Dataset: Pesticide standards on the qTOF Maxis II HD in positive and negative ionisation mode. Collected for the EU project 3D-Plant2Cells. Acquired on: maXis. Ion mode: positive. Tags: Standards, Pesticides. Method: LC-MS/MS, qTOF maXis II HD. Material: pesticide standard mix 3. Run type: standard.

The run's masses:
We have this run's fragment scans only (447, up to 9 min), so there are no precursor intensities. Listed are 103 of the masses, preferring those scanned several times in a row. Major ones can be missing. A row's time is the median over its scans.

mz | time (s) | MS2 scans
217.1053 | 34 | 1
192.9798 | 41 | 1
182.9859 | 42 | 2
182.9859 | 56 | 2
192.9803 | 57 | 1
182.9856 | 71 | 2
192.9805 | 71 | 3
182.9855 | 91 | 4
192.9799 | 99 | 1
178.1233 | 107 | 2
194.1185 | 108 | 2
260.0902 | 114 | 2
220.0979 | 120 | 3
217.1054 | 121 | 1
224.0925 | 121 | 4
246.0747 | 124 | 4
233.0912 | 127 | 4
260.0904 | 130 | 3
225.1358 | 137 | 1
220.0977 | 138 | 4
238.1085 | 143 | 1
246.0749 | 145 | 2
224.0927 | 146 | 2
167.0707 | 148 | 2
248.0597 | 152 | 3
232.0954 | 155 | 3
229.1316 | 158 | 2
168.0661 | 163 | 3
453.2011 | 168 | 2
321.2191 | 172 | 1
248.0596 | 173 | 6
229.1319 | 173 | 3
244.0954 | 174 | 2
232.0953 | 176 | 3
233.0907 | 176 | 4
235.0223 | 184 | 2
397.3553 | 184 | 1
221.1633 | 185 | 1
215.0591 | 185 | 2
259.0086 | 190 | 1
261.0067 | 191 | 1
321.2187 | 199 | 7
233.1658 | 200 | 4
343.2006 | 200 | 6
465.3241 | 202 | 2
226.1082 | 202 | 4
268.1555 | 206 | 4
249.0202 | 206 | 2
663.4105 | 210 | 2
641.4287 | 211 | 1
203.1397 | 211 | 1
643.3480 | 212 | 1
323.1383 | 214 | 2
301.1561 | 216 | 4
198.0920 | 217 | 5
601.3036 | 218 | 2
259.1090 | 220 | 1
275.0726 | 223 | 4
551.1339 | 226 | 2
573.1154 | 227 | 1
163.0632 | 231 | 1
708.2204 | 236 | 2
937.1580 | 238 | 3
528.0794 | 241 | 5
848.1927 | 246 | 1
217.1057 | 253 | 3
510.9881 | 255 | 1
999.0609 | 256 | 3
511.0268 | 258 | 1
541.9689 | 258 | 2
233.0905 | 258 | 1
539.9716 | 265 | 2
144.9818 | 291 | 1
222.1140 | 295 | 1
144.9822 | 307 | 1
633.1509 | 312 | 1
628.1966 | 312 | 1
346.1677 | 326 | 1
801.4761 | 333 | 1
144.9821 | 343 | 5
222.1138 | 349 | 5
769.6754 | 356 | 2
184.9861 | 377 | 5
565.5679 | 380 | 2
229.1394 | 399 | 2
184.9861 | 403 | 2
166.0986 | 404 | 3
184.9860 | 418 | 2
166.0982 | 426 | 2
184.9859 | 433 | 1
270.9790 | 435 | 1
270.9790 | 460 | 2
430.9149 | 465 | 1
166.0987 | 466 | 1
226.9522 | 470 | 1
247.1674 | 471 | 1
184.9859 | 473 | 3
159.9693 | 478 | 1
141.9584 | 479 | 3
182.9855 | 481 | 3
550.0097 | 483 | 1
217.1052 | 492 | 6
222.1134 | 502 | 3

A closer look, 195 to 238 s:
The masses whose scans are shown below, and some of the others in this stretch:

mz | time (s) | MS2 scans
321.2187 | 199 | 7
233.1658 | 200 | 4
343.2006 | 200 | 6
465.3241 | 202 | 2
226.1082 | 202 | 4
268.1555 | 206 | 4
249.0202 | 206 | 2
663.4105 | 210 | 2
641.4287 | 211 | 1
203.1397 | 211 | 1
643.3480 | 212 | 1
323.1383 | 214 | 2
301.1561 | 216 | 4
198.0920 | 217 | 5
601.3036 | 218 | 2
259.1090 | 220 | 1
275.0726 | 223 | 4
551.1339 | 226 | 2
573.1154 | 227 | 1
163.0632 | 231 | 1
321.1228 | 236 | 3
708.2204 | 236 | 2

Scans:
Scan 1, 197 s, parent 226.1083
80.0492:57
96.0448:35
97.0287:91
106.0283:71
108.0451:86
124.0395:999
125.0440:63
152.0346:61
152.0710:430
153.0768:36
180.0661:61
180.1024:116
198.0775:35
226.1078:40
Ion C11H16NO4+, likely [M+H]+ of C11H15NO4; structure open. Confidence 0.99. Likely class: Benzene and substituted derivatives.
Chance of each structure for C11H15NO4 [M+H]+: (3,4-diethoxyphenyl)carbamic acid, CCOc1ccc(NC(=O)O)cc1OCC 0.31 | something else 0.69
Peaks: m/z 80.0492 C5H6N+ (C6H10O4 lost) | m/z 97.0287 C5H5O2+ (C6H11NO2 lost) | m/z 106.0283 C6H4NO+ (C5H12O3 lost) | m/z 108.0451 C6H6NO+ (C5H10O3 lost) | m/z 124.0395 C6H6NO2+ (C5H10O2 lost) | m/z 152.0346 C7H6NO3+ (C4H10O lost) | m/z 152.0710 C8H10NO2+ (C3H6O2 lost) | m/z 180.0661 C9H10NO3+ (C2H6O lost) | m/z 180.1024 C10H14NO2+ (CH2O2 lost) | m/z 226.1078 precursor

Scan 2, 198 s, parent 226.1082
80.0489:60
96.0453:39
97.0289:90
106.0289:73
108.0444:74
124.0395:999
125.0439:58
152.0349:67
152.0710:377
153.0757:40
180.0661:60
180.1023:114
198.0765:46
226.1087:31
Ion C11H16NO4+, likely [M+H]+ of C11H15NO4; structure open. Confidence 0.99. Likely class: Benzene and substituted derivatives.
Chance of each structure for C11H15NO4 [M+H]+: (3,4-diethoxyphenyl)carbamic acid, CCOc1ccc(NC(=O)O)cc1OCC 0.31 | something else 0.69
Peaks: m/z 80.0489 C5H6N+ (C6H10O4 lost) | m/z 97.0289 C5H5O2+ (C6H11NO2 lost) | m/z 106.0289 C6H4NO+ (C5H12O3 lost) | m/z 108.0444 C6H6NO+ (C5H10O3 lost) | m/z 124.0395 C6H6NO2+ (C5H10O2 lost) | m/z 152.0349 C7H6NO3+ (C4H10O lost) | m/z 152.0710 C8H10NO2+ (C3H6O2 lost) | m/z 180.0661 C9H10NO3+ (C2H6O lost) | m/z 180.1023 C10H14NO2+ (CH2O2 lost) | m/z 198.0765 C9H12NO4+ (C2H4 lost) | m/z 226.1087 precursor

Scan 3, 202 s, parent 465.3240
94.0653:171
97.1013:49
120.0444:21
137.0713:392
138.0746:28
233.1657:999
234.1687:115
Composition C28H41N4O2+; not identified further. Confidence 0.99.
Peaks: m/z 94.0653 C6H8N+ | m/z 97.1013 C7H13+ | m/z 137.0713 C7H9N2O+ | m/z 233.1657 C14H21N2O+

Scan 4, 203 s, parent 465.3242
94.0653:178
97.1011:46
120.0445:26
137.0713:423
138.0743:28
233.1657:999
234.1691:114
Composition C28H41N4O2+; not identified further. Confidence 0.99.
Peaks: m/z 94.0653 C6H8N+ | m/z 97.1011 C7H13+ | m/z 137.0713 C7H9N2O+ | m/z 233.1657 C14H21N2O+

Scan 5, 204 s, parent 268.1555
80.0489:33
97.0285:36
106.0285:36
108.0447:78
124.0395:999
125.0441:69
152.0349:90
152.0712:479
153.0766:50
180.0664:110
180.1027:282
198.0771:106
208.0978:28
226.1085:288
C14H21NO4, seen as [M+H]+. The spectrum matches diethofencarb, CCOc1ccc(NC(=O)OC(C)C)cc1OCC (MSI level 2). Compound class: Benzenoids > Benzene and substituted derivatives.
Peaks: m/z 80.0489 C5H6N+ (C9H16O4 lost) | m/z 97.0285 C5H5O2+ (C9H17NO2 lost) | m/z 106.0285 C6H4NO+ (C8H18O3 lost) | m/z 108.0447 C6H6NO+ (C8H16O3 lost) | m/z 124.0395 C6H6NO2+ (C8H16O2 lost) | m/z 152.0349 C7H6NO3+ (C7H16O lost) | m/z 152.0712 C8H10NO2+ (C6H12O2 lost) | m/z 180.0664 C9H10NO3+ (C5H12O lost) | m/z 180.1027 C10H14NO2+ (C4H8O2 lost) | m/z 198.0771 C9H12NO4+ (C5H10 lost) | m/z 208.0978 C11H14NO3+ (C3H8O lost) | m/z 226.1085 C11H16NO4+ (C3H6 lost)

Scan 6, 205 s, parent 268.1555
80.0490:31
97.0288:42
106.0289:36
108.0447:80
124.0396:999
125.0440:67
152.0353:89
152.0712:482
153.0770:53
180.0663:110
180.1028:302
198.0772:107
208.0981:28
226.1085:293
diethofencarb, C14H21NO4, [M+H]+, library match (level 2). SMILES CCOc1ccc(NC(=O)OC(C)C)cc1OCC. Compound class: Benzene and substituted derivatives.
Peaks: m/z 80.0490 C5H6N+ (C9H16O4 lost) | m/z 97.0288 C5H5O2+ (C9H17NO2 lost) | m/z 106.0289 C6H4NO+ (C8H18O3 lost) | m/z 108.0447 C6H6NO+ (C8H16O3 lost) | m/z 124.0396 C6H6NO2+ (C8H16O2 lost) | m/z 152.0353 C7H6NO3+ (C7H16O lost) | m/z 152.0712 C8H10NO2+ (C6H12O2 lost) | m/z 180.0663 C9H10NO3+ (C5H12O lost) | m/z 180.1028 C10H14NO2+ (C4H8O2 lost) | m/z 198.0772 C9H12NO4+ (C5H10 lost) | m/z 208.0981 C11H14NO3+ (C3H8O lost) | m/z 226.1085 C11H16NO4+ (C3H6 lost)

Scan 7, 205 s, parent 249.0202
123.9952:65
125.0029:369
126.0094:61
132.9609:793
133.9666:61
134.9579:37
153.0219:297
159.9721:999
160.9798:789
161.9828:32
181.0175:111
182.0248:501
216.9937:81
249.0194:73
Linuron, C9H10Cl2N2O2, [M+H]+, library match (level 2). SMILES N(C)(OC)C(=O)Nc1ccc(Cl)c(Cl)c1. (Benzenoids / Benzene and substituted derivatives).
Peaks: m/z 123.9952 C6H3ClN+ (C3H8ClNO2 lost) | m/z 125.0029 C6H4ClN+• | m/z 132.9609 C5H3Cl2+ (C4H8N2O2 lost) | m/z 153.0219 C7H6ClN2+ (C2H5ClO2 lost) | m/z 159.9721 C6H4Cl2N+ (C3H7NO2 lost) | m/z 160.9798 C6H5Cl2N+• | m/z 181.0175 C8H6ClN2O+ | m/z 182.0248 C8H7ClN2O+• | m/z 216.9937 C8H7Cl2N2O+ (CH4O lost) | m/z 249.0194 precursor

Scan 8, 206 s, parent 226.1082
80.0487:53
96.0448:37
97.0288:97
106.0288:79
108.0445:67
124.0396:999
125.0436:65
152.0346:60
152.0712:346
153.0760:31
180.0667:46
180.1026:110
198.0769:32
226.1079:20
Composition C11H16NO4+; not identified further. Confidence 1.00. Likely class: Benzene and substituted derivatives.
Peaks: m/z 80.0487 C5H6N+ (C6H10O4 lost) | m/z 97.0288 C5H5O2+ (C6H11NO2 lost) | m/z 106.0288 C6H4NO+ (C5H12O3 lost) | m/z 108.0445 C6H6NO+ (C5H10O3 lost) | m/z 124.0396 C6H6NO2+ (C5H10O2 lost) | m/z 152.0346 C7H6NO3+ (C4H10O lost) | m/z 152.0712 C8H10NO2+ (C3H6O2 lost) | m/z 180.0667 C9H10NO3+ (C2H6O lost) | m/z 180.1026 C10H14NO2+ (CH2O2 lost) | m/z 226.1079 precursor

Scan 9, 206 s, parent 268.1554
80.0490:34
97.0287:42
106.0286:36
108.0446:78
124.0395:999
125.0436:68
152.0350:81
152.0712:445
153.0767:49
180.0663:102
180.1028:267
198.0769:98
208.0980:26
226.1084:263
Level 2: diethofencarb | C14H21NO4 | [M+H]+ | CCOc1ccc(NC(=O)OC(C)C)cc1OCC. Class: Benzenoids / Benzene and substituted derivatives.
Peaks: m/z 80.0490 C5H6N+ (C9H16O4 lost) | m/z 97.0287 C5H5O2+ (C9H17NO2 lost) | m/z 106.0286 C6H4NO+ (C8H18O3 lost) | m/z 108.0446 C6H6NO+ (C8H16O3 lost) | m/z 124.0395 C6H6NO2+ (C8H16O2 lost) | m/z 152.0350 C7H6NO3+ (C7H16O lost) | m/z 152.0712 C8H10NO2+ (C6H12O2 lost) | m/z 180.0663 C9H10NO3+ (C5H12O lost) | m/z 180.1028 C10H14NO2+ (C4H8O2 lost) | m/z 198.0769 C9H12NO4+ (C5H10 lost) | m/z 208.0980 C11H14NO3+ (C3H8O lost) | m/z 226.1084 C11H16NO4+ (C3H6 lost)

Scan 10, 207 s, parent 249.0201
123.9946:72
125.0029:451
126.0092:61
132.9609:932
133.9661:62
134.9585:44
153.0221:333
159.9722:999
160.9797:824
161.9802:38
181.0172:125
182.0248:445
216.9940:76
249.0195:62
Level 2: Linuron | C9H10Cl2N2O2 | [M+H]+ | CON(C)C(=O)Nc1ccc(Cl)c(Cl)c1. (Benzene and substituted derivatives).
Peaks: m/z 123.9946 C6H3ClN+ (C3H8ClNO2 lost) | m/z 125.0029 C6H4ClN+• | m/z 132.9609 C5H3Cl2+ (C4H8N2O2 lost) | m/z 153.0221 C7H6ClN2+ (C2H5ClO2 lost) | m/z 159.9722 C6H4Cl2N+ (C3H7NO2 lost) | m/z 160.9797 C6H5Cl2N+• | m/z 181.0172 C8H6ClN2O+ | m/z 182.0248 C8H7ClN2O+• | m/z 216.9940 C8H7Cl2N2O+ (CH4O lost) | m/z 249.0195 precursor

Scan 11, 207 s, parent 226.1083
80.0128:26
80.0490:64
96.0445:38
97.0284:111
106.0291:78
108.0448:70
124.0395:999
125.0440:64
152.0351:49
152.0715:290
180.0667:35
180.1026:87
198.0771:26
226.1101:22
Composition C11H16NO4+; not identified further. Confidence 1.00. Likely class: Benzene and substituted derivatives.
Peaks: m/z 80.0490 C5H6N+ (C6H10O4 lost) | m/z 97.0284 C5H5O2+ (C6H11NO2 lost) | m/z 106.0291 C6H4NO+ (C5H12O3 lost) | m/z 108.0448 C6H6NO+ (C5H10O3 lost) | m/z 124.0395 C6H6NO2+ (C5H10O2 lost) | m/z 152.0351 C7H6NO3+ (C4H10O lost) | m/z 152.0715 C8H10NO2+ (C3H6O2 lost) | m/z 180.1026 C10H14NO2+ (CH2O2 lost) | m/z 226.1101 precursor

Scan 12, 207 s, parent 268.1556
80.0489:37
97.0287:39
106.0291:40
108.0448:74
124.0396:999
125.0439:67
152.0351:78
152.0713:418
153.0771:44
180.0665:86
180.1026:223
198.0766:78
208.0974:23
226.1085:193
Putatively diethofencarb (C14H21NO4, [M+H]+): CCOc1ccc(NC(=O)OC(C)C)cc1OCC. Compound class: Benzenoids / Benzene and substituted derivatives.
Peaks: m/z 80.0489 C5H6N+ (C9H16O4 lost) | m/z 97.0287 C5H5O2+ (C9H17NO2 lost) | m/z 106.0291 C6H4NO+ (C8H18O3 lost) | m/z 108.0448 C6H6NO+ (C8H16O3 lost) | m/z 124.0396 C6H6NO2+ (C8H16O2 lost) | m/z 152.0351 C7H6NO3+ (C7H16O lost) | m/z 152.0713 C8H10NO2+ (C6H12O2 lost) | m/z 180.0665 C9H10NO3+ (C5H12O lost) | m/z 180.1026 C10H14NO2+ (C4H8O2 lost) | m/z 198.0766 C9H12NO4+ (C5H10 lost) | m/z 208.0974 C11H14NO3+ (C3H8O lost) | m/z 226.1085 C11H16NO4+ (C3H6 lost)

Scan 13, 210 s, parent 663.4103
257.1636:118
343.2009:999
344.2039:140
[2M+Na]+ of C18H28N2O3, probably iprovalicarb, Cc1ccc(C(C)NC(=O)C(NC(=O)OC(C)C)C(C)C)cc1. Another ion of the same compound would help confirm this. Confidence 0.75.
Peaks: m/z 257.1636 C14H22N2NaO+ | m/z 343.2009 C18H28N2NaO3+

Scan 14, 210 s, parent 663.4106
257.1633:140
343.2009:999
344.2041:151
[2M+Na]+ of C18H28N2O3, probably iprovalicarb, Cc1ccc(C(C)NC(=O)C(NC(=O)OC(C)C)C(C)C)cc1. Confidence 0.78. Likely class: Carboxylic acids and derivatives. Another ion of the same compound would help confirm this.
Peaks: m/z 257.1633 C14H22N2NaO+ | m/z 343.2009 C18H28N2NaO3+

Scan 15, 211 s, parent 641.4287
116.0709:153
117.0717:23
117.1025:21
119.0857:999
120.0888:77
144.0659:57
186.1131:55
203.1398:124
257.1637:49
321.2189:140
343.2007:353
Elutes with scan 13, and the two masses fit one molecule, C18H28N2O3, as [2M+Na]+ there and [2M+H]+ here. [2M+H]+ of C18H28N2O3; best candidate, uncertain: iprovalicarb, Cc1ccc(C(C)NC(=O)C(NC(=O)OC(C)C)C(C)C)cc1. Another ion of the same compound would help confirm this. Confidence 0.58.
Peaks: m/z 116.0709 C5H10NO2+ | m/z 119.0857 C9H11+ | m/z 144.0659 C6H10NO3+ | m/z 186.1131 C9H16NO3+ | m/z 203.1398 C9H19N2O3+ | m/z 321.2189 C18H29N2O3+ | m/z 343.2007 C17H29NO6+•

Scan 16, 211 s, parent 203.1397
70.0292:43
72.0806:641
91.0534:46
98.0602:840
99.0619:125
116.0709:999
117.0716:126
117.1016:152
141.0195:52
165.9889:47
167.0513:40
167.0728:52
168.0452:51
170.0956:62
Ion C9H19N2O3+, likely [M+H]+ of C9H18N2O3; structure open. Confidence 0.73. Likely class: Carboxylic acids and derivatives.
Peaks: m/z 70.0292 C3H4NO+ (C6H15NO2 lost) | m/z 72.0806 C4H10N+ (C5H9NO3 lost) | m/z 98.0602 C5H8NO+ (C4H11NO2 lost) | m/z 116.0709 C5H10NO2+ (C4H9NO lost) | m/z 117.1016 C5H13N2O+ (C4H6O2 lost)

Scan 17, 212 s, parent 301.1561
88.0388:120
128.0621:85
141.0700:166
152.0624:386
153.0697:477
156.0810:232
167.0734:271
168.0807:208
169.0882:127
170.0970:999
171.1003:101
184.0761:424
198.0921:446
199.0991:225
[M+H]+, C17H20N2O3, COc1ccc(-c2ccccc2)cc1NNC(=O)OC(C)C, Bifenazate [level 2]. Belongs to Benzenoids > Benzene and substituted derivatives.
Peaks: m/z 88.0388 C3H6NO2+ | m/z 141.0700 C11H9+ (C6H12N2O3 lost) | m/z 152.0624 C12H8+• | m/z 153.0697 C12H9+ (C5H12N2O3 lost) | m/z 156.0810 C11H10N+ (C6H11NO3 lost) | m/z 167.0734 C12H9N+• | m/z 168.0807 C12H10N+ (C5H11NO3 lost) | m/z 169.0882 C12H11N+• | m/z 170.0970 C12H12N+ (C5H9NO3 lost) | m/z 184.0761 C12H10NO+ (C5H11NO2 lost) | m/z 198.0921 C13H12NO+ (C4H9NO2 lost) | m/z 199.0991 C13H13NO+•

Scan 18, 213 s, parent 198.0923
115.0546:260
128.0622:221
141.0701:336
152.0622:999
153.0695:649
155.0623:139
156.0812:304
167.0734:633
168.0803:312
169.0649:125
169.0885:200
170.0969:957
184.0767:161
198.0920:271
Ion C13H12NO+, likely [M+H]+ of C13H11NO; structure open. Confidence 0.97.
Peaks: m/z 115.0546 C9H7+ (C4H5NO lost) | m/z 128.0622 C10H8+• | m/z 141.0701 C11H9+ (C2H3NO lost) | m/z 152.0622 C12H8+• | m/z 153.0695 C12H9+ (CH3NO lost) | m/z 156.0812 C11H10N+ (C2H2O lost) | m/z 167.0734 C12H9N+• | m/z 168.0803 C12H10N+ (CH2O lost) | m/z 169.0649 C12H9O+ (CH3N lost) | m/z 169.0885 C12H11N+• | m/z 170.0969 C12H12N+ (CO lost) | m/z 184.0767 C12H10NO+ (CH2 lost) | m/z 198.0920 precursor

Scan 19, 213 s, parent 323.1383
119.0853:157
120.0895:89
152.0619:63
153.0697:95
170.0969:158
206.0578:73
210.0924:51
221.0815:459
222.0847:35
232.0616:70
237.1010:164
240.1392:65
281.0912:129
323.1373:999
Appears at about the same time as scan 17, and together they fit one molecule, C17H20N2O3, as [M+H]+ there and [M+Na]+ here. [M+Na]+, C17H20N2O3, COc1ccc(-c2ccccc2)cc1NNC(=O)OC(C)C, Bifenazate [level 2]. Class: Benzenoids > Benzene and substituted derivatives.
Peaks: m/z 119.0853 C9H11+ | m/z 152.0619 C12H8+• | m/z 153.0697 C12H9+ (C5H11N2NaO3 lost) | m/z 170.0969 C12H12N+ (C5H8NNaO3 lost) | m/z 206.0578 C12H9NNaO+ (C5H11NO2 lost) | m/z 210.0924 C14H12NO+ (C3H8NNaO2 lost) | m/z 221.0815 C13H12NNaO+• | m/z 237.1010 C13H14N2NaO+ (C4H6O2 lost) | m/z 240.1392 C16H18NO+ (CH2NNaO2 lost) | m/z 281.0912 C14H14N2NaO3+ (C3H6 lost) | m/z 323.1373 precursor

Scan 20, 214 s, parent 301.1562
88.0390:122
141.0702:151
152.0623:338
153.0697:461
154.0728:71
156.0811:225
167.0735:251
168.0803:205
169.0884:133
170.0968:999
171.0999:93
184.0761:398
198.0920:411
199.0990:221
Putatively Bifenazate (C17H20N2O3, [M+H]+): COc1ccc(-c2ccccc2)cc1NNC(=O)OC(C)C. Compound class: Benzene and substituted derivatives.
Peaks: m/z 88.0390 C3H6NO2+ | m/z 141.0702 C11H9+ (C6H12N2O3 lost) | m/z 152.0623 C12H8+• | m/z 153.0697 C12H9+ (C5H12N2O3 lost) | m/z 156.0811 C11H10N+ (C6H11NO3 lost) | m/z 167.0735 C12H9N+• | m/z 168.0803 C12H10N+ (C5H11NO3 lost) | m/z 169.0884 C12H11N+• | m/z 170.0968 C12H12N+ (C5H9NO3 lost) | m/z 184.0761 C12H10NO+ (C5H11NO2 lost) | m/z 198.0920 C13H12NO+ (C4H9NO2 lost) | m/z 199.0990 C13H13NO+•

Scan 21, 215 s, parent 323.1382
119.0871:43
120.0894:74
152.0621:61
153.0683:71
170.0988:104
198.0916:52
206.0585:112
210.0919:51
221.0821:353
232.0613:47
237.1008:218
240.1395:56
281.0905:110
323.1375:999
Comes out with scan 17, and the two masses fit one molecule, C17H20N2O3, as [M+H]+ there and [M+Na]+ here. Level 2: Bifenazate | C17H20N2O3 | [M+Na]+ | COc1ccc(-c2ccccc2)cc1NNC(=O)OC(C)C. Class: Benzenoids > Benzene and substituted derivatives.
Peaks: m/z 152.0621 C12H8+• | m/z 198.0916 C13H12NO+ (C4H8NNaO2 lost) | m/z 206.0585 C12H9NNaO+ (C5H11NO2 lost) | m/z 210.0919 C14H12NO+ (C3H8NNaO2 lost) | m/z 221.0821 C13H12NNaO+• | m/z 237.1008 C13H14N2NaO+ (C4H6O2 lost) | m/z 240.1395 C16H18NO+ (CH2NNaO2 lost) | m/z 281.0905 C14H14N2NaO3+ (C3H6 lost) | m/z 323.1375 precursor

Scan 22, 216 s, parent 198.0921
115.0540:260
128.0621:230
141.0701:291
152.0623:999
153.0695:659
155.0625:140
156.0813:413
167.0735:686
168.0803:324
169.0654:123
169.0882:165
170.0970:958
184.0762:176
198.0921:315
Composition C13H12NO+; not identified further. Confidence 1.00.
Peaks: m/z 115.0540 C9H7+ (C4H5NO lost) | m/z 128.0621 C10H8+• | m/z 141.0701 C11H9+ (C2H3NO lost) | m/z 152.0623 C12H8+• | m/z 153.0695 C12H9+ (CH3NO lost) | m/z 156.0813 C11H10N+ (C2H2O lost) | m/z 167.0735 C12H9N+• | m/z 168.0803 C12H10N+ (CH2O lost) | m/z 169.0654 C12H9O+ (CH3N lost) | m/z 169.0882 C12H11N+• | m/z 170.0970 C12H12N+ (CO lost) | m/z 184.0762 C12H10NO+ (CH2 lost) | m/z 198.0921 precursor

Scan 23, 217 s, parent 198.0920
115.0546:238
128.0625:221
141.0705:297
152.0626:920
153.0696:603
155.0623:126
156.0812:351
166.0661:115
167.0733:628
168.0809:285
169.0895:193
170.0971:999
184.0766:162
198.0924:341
Composition C13H12NO+; not identified further. Confidence 1.00.
Peaks: m/z 115.0546 C9H7+ (C4H5NO lost) | m/z 128.0625 C10H8+• | m/z 141.0705 C11H9+ (C2H3NO lost) | m/z 152.0626 C12H8+• | m/z 153.0696 C12H9+ (CH3NO lost) | m/z 156.0812 C11H10N+ (C2H2O lost) | m/z 166.0661 C12H8N+ (CH4O lost) | m/z 167.0733 C12H9N+• | m/z 168.0809 C12H10N+ (CH2O lost) | m/z 169.0895 C12H11N+• | m/z 170.0971 C12H12N+ (CO lost) | m/z 184.0766 C12H10NO+ (CH2 lost) | m/z 198.0924 precursor

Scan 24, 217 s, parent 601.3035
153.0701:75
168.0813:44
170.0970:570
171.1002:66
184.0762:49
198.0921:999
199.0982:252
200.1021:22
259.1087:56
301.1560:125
Appears at about the same time as scan 17, and the two masses fit one molecule, C17H20N2O3, as [M+H]+ there and [2M+H]+ here. [2M+H]+ of C17H20N2O3; best candidate, uncertain: Bifenazate, COc1ccc(-c2ccccc2)cc1NNC(=O)OC(C)C. Another ion of the same compound would help confirm this. Confidence 0.61.
Peaks: m/z 153.0701 C12H9+ | m/z 168.0813 C12H10N+ | m/z 170.0970 C12H12N+ | m/z 184.0762 C12H10NO+ | m/z 198.0921 C13H12NO+ | m/z 259.1087 C14H15N2O3+ | m/z 301.1560 C17H21N2O3+

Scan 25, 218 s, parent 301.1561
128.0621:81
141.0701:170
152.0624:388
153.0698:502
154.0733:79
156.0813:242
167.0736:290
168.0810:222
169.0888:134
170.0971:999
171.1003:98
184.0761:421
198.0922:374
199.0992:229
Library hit: Bifenazate; C17H20N2O3; [M+H]+; COc1ccc(-c2ccccc2)cc1NNC(=O)OC(C)C. Belongs to Benzene and substituted derivatives.
Peaks: m/z 141.0701 C11H9+ (C6H12N2O3 lost) | m/z 152.0624 C12H8+• | m/z 153.0698 C12H9+ (C5H12N2O3 lost) | m/z 156.0813 C11H10N+ (C6H11NO3 lost) | m/z 167.0736 C12H9N+• | m/z 168.0810 C12H10N+ (C5H11NO3 lost) | m/z 169.0888 C12H11N+• | m/z 170.0971 C12H12N+ (C5H9NO3 lost) | m/z 184.0761 C12H10NO+ (C5H11NO2 lost) | m/z 198.0922 C13H12NO+ (C4H9NO2 lost) | m/z 199.0992 C13H13NO+•

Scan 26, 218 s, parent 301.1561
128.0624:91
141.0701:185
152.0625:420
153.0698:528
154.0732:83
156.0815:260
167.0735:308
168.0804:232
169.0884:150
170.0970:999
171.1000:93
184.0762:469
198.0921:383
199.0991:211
C17H20N2O3, seen as [M+H]+. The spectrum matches Bifenazate, COc1ccc(-c2ccccc2)cc1NNC(=O)OC(C)C (MSI level 2). Compound class: Benzenoids / Benzene and substituted derivatives.
Peaks: m/z 141.0701 C11H9+ (C6H12N2O3 lost) | m/z 152.0625 C12H8+• | m/z 153.0698 C12H9+ (C5H12N2O3 lost) | m/z 156.0815 C11H10N+ (C6H11NO3 lost) | m/z 167.0735 C12H9N+• | m/z 168.0804 C12H10N+ (C5H11NO3 lost) | m/z 169.0884 C12H11N+• | m/z 170.0970 C12H12N+ (C5H9NO3 lost) | m/z 184.0762 C12H10NO+ (C5H11NO2 lost) | m/z 198.0921 C13H12NO+ (C4H9NO2 lost) | m/z 199.0991 C13H13NO+•

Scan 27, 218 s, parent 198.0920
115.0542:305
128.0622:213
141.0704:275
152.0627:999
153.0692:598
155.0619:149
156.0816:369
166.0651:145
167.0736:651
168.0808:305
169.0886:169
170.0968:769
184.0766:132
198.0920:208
Composition C13H12NO+; not identified further. Confidence 1.00.
Peaks: m/z 115.0542 C9H7+ (C4H5NO lost) | m/z 128.0622 C10H8+• | m/z 141.0704 C11H9+ (C2H3NO lost) | m/z 152.0627 C12H8+• | m/z 156.0816 C11H10N+ (C2H2O lost) | m/z 166.0651 C12H8N+ (CH4O lost) | m/z 167.0736 C12H9N+• | m/z 168.0808 C12H10N+ (CH2O lost) | m/z 169.0886 C12H11N+• | m/z 170.0968 C12H12N+ (CO lost) | m/z 184.0766 C12H10NO+ (CH2 lost) | m/z 198.0920 precursor

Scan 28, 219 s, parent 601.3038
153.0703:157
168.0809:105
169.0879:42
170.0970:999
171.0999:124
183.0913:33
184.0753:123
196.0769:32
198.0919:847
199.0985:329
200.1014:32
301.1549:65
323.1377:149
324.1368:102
Elutes with scan 17, and the two masses fit one molecule, C17H20N2O3, as [M+H]+ there and [2M+H]+ here. [2M+H]+ of C17H20N2O3, probably Bifenazate, COc1ccc(-c2ccccc2)cc1NNC(=O)OC(C)C. Another ion of the same compound would help confirm this. Confidence 0.80.
Peaks: m/z 153.0703 C12H9+ | m/z 168.0809 C12H10N+ | m/z 170.0970 C12H12N+ | m/z 184.0753 C12H10NO+ | m/z 198.0919 C13H12NO+ | m/z 199.0985 C11H11N4+ | m/z 301.1549 C17H21N2O3+ | m/z 323.1377 C16H21NO6+•

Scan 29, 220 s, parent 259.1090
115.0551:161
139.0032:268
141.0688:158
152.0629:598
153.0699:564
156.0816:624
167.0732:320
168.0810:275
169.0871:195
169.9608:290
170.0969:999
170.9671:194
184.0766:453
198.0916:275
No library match. Formula candidates: C14H15N2O3+, score 0.80. The first would be C14H14N2O3 as [M+H]+. Under C14H15N2O3+: assigned product ions: 198.0916 C13H12NO+, 184.0766 C12H10NO+, 170.0969 C12H12N+, 168.0810 C12H10N+, 156.0816 C11H10N+, 153.0699 C12H9+, 115.0551 C9H7+. Mass differences fit C2H5NO2 to 184.0766.

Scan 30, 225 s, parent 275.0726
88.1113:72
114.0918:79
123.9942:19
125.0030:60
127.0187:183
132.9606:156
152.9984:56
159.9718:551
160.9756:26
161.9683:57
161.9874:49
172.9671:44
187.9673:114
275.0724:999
Level 2: Neburon | C12H16Cl2N2O | [M+H]+ | N(C)(CCCC)C(=O)Nc1ccc(Cl)c(Cl)c1. Class: Benzenoids > Benzene and substituted derivatives.
Peaks: m/z 88.1113 C5H14N+ (C7H3Cl2NO lost) | m/z 114.0918 C6H12NO+ (C6H5Cl2N lost) | m/z 123.9942 C6H3ClN+ (C6H14ClNO lost) | m/z 125.0030 C6H4ClN+• | m/z 132.9606 C5H3Cl2+ (C7H14N2O lost) | m/z 152.9984 C4H7Cl2N2+ (C8H10O lost) | m/z 159.9718 C6H4Cl2N+ (C6H13NO lost) | m/z 161.9874 C6H6Cl2N+ (C6H11NO lost) | m/z 172.9671 C6H3Cl2N2+ (C6H14O lost) | m/z 187.9673 C7H4Cl2NO+ (C5H13N lost) | m/z 275.0724 precursor

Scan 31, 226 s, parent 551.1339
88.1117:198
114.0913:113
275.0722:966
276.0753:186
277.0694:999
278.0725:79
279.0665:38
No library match. Formula: undetermined. By mass alone: 114.0913 C6H12NO+, 88.1117 C5H14N+.

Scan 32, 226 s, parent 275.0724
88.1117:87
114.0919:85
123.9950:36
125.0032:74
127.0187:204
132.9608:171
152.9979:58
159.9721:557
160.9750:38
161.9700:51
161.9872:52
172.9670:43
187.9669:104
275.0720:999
C12H16Cl2N2O, seen as [M+H]+. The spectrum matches Neburon, CCCCN(C)C(=O)Nc1ccc(Cl)c(Cl)c1 (MSI level 2). (Benzenoids > Benzene and substituted derivatives).
Peaks: m/z 88.1117 C5H14N+ (C7H3Cl2NO lost) | m/z 114.0919 C6H12NO+ (C6H5Cl2N lost) | m/z 123.9950 C6H3ClN+ (C6H14ClNO lost) | m/z 125.0032 C6H4ClN+• | m/z 132.9608 C5H3Cl2+ (C7H14N2O lost) | m/z 152.9979 C4H7Cl2N2+ (C8H10O lost) | m/z 159.9721 C6H4Cl2N+ (C6H13NO lost) | m/z 161.9872 C6H6Cl2N+ (C6H11NO lost) | m/z 172.9670 C6H3Cl2N2+ (C6H14O lost) | m/z 187.9669 C7H4Cl2NO+ (C5H13N lost) | m/z 275.0720 precursor

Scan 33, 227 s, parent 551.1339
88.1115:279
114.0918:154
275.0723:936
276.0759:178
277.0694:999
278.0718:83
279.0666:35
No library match. Formula candidates: C24H27N2O11S+, score 0.10. By mass alone: 114.0918 C6H12NO+.

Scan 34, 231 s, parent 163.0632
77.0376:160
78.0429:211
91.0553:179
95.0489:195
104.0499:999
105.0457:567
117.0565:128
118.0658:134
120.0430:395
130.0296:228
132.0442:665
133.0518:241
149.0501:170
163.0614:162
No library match. Formula: undetermined. Mass differences fit CH2O to 133.0518, CH2O2 to 117.0565. By mass alone: 118.0658 C8H8N+, 104.0499 C7H6N+.

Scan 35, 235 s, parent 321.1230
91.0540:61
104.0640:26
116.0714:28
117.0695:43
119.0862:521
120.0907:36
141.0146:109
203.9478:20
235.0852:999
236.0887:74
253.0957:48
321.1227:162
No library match. Formula: undetermined. By mass alone: 119.0862 C9H11+, 91.0540 C7H7+.

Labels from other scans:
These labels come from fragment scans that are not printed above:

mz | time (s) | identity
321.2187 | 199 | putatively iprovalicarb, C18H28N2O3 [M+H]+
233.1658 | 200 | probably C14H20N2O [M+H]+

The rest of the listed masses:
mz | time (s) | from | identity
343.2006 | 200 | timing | probably [M+Na]+ of the molecule that gives 321.2187 (putatively iprovalicarb)
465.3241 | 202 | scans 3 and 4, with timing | probably [2M+H]+ of the molecule that gives 233.1658 (C14H20N2O)
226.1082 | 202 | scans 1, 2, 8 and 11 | probably C11H15NO4 [M+H]+
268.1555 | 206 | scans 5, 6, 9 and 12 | putatively diethofencarb, C14H21NO4 [M+H]+
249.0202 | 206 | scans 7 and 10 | putatively Linuron, C9H10Cl2N2O2 [M+H]+
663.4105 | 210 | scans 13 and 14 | likely iprovalicarb, C18H28N2O3 [2M+Na]+
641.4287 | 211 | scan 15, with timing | probably [2M+H]+ of the molecule that gives 663.4105 (likely iprovalicarb)
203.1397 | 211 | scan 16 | probably C9H18N2O3 [M+H]+
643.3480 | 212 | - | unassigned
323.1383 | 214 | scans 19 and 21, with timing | probably [M+Na]+ of the molecule that gives 301.1561 (putatively Bifenazate)
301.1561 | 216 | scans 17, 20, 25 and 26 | putatively Bifenazate, C17H20N2O3 [M+H]+
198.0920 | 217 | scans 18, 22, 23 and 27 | probably C13H11NO [M+H]+
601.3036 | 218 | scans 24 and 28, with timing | probably [2M+H]+ of the molecule that gives 301.1561 (putatively Bifenazate)
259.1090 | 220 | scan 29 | unassigned
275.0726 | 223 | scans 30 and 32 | putatively Neburon, C12H16Cl2N2O [M+H]+
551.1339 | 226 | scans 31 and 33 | unassigned
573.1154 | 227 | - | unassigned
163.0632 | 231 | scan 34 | unassigned
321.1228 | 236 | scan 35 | unassigned
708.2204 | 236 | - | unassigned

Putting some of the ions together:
- At 199 s, 2 masses probably come from one molecule, putatively iprovalicarb (C18H28N2O3): 321.2187 [M+H]+ and 343.2006 [M+Na]+.
- At 200 s, 2 masses probably come from one molecule, C14H20N2O: 233.1658 [M+H]+ and 465.3241 [2M+H]+.
- At 210 s, 2 masses probably come from one molecule, likely iprovalicarb (C18H28N2O3): 663.4105 [2M+Na]+ and 641.4287 [2M+H]+.
- At 216 s, 3 masses probably come from one molecule, putatively Bifenazate (C17H20N2O3): 301.1561 [M+H]+, 323.1383 [M+Na]+ and 601.3036 [2M+H]+.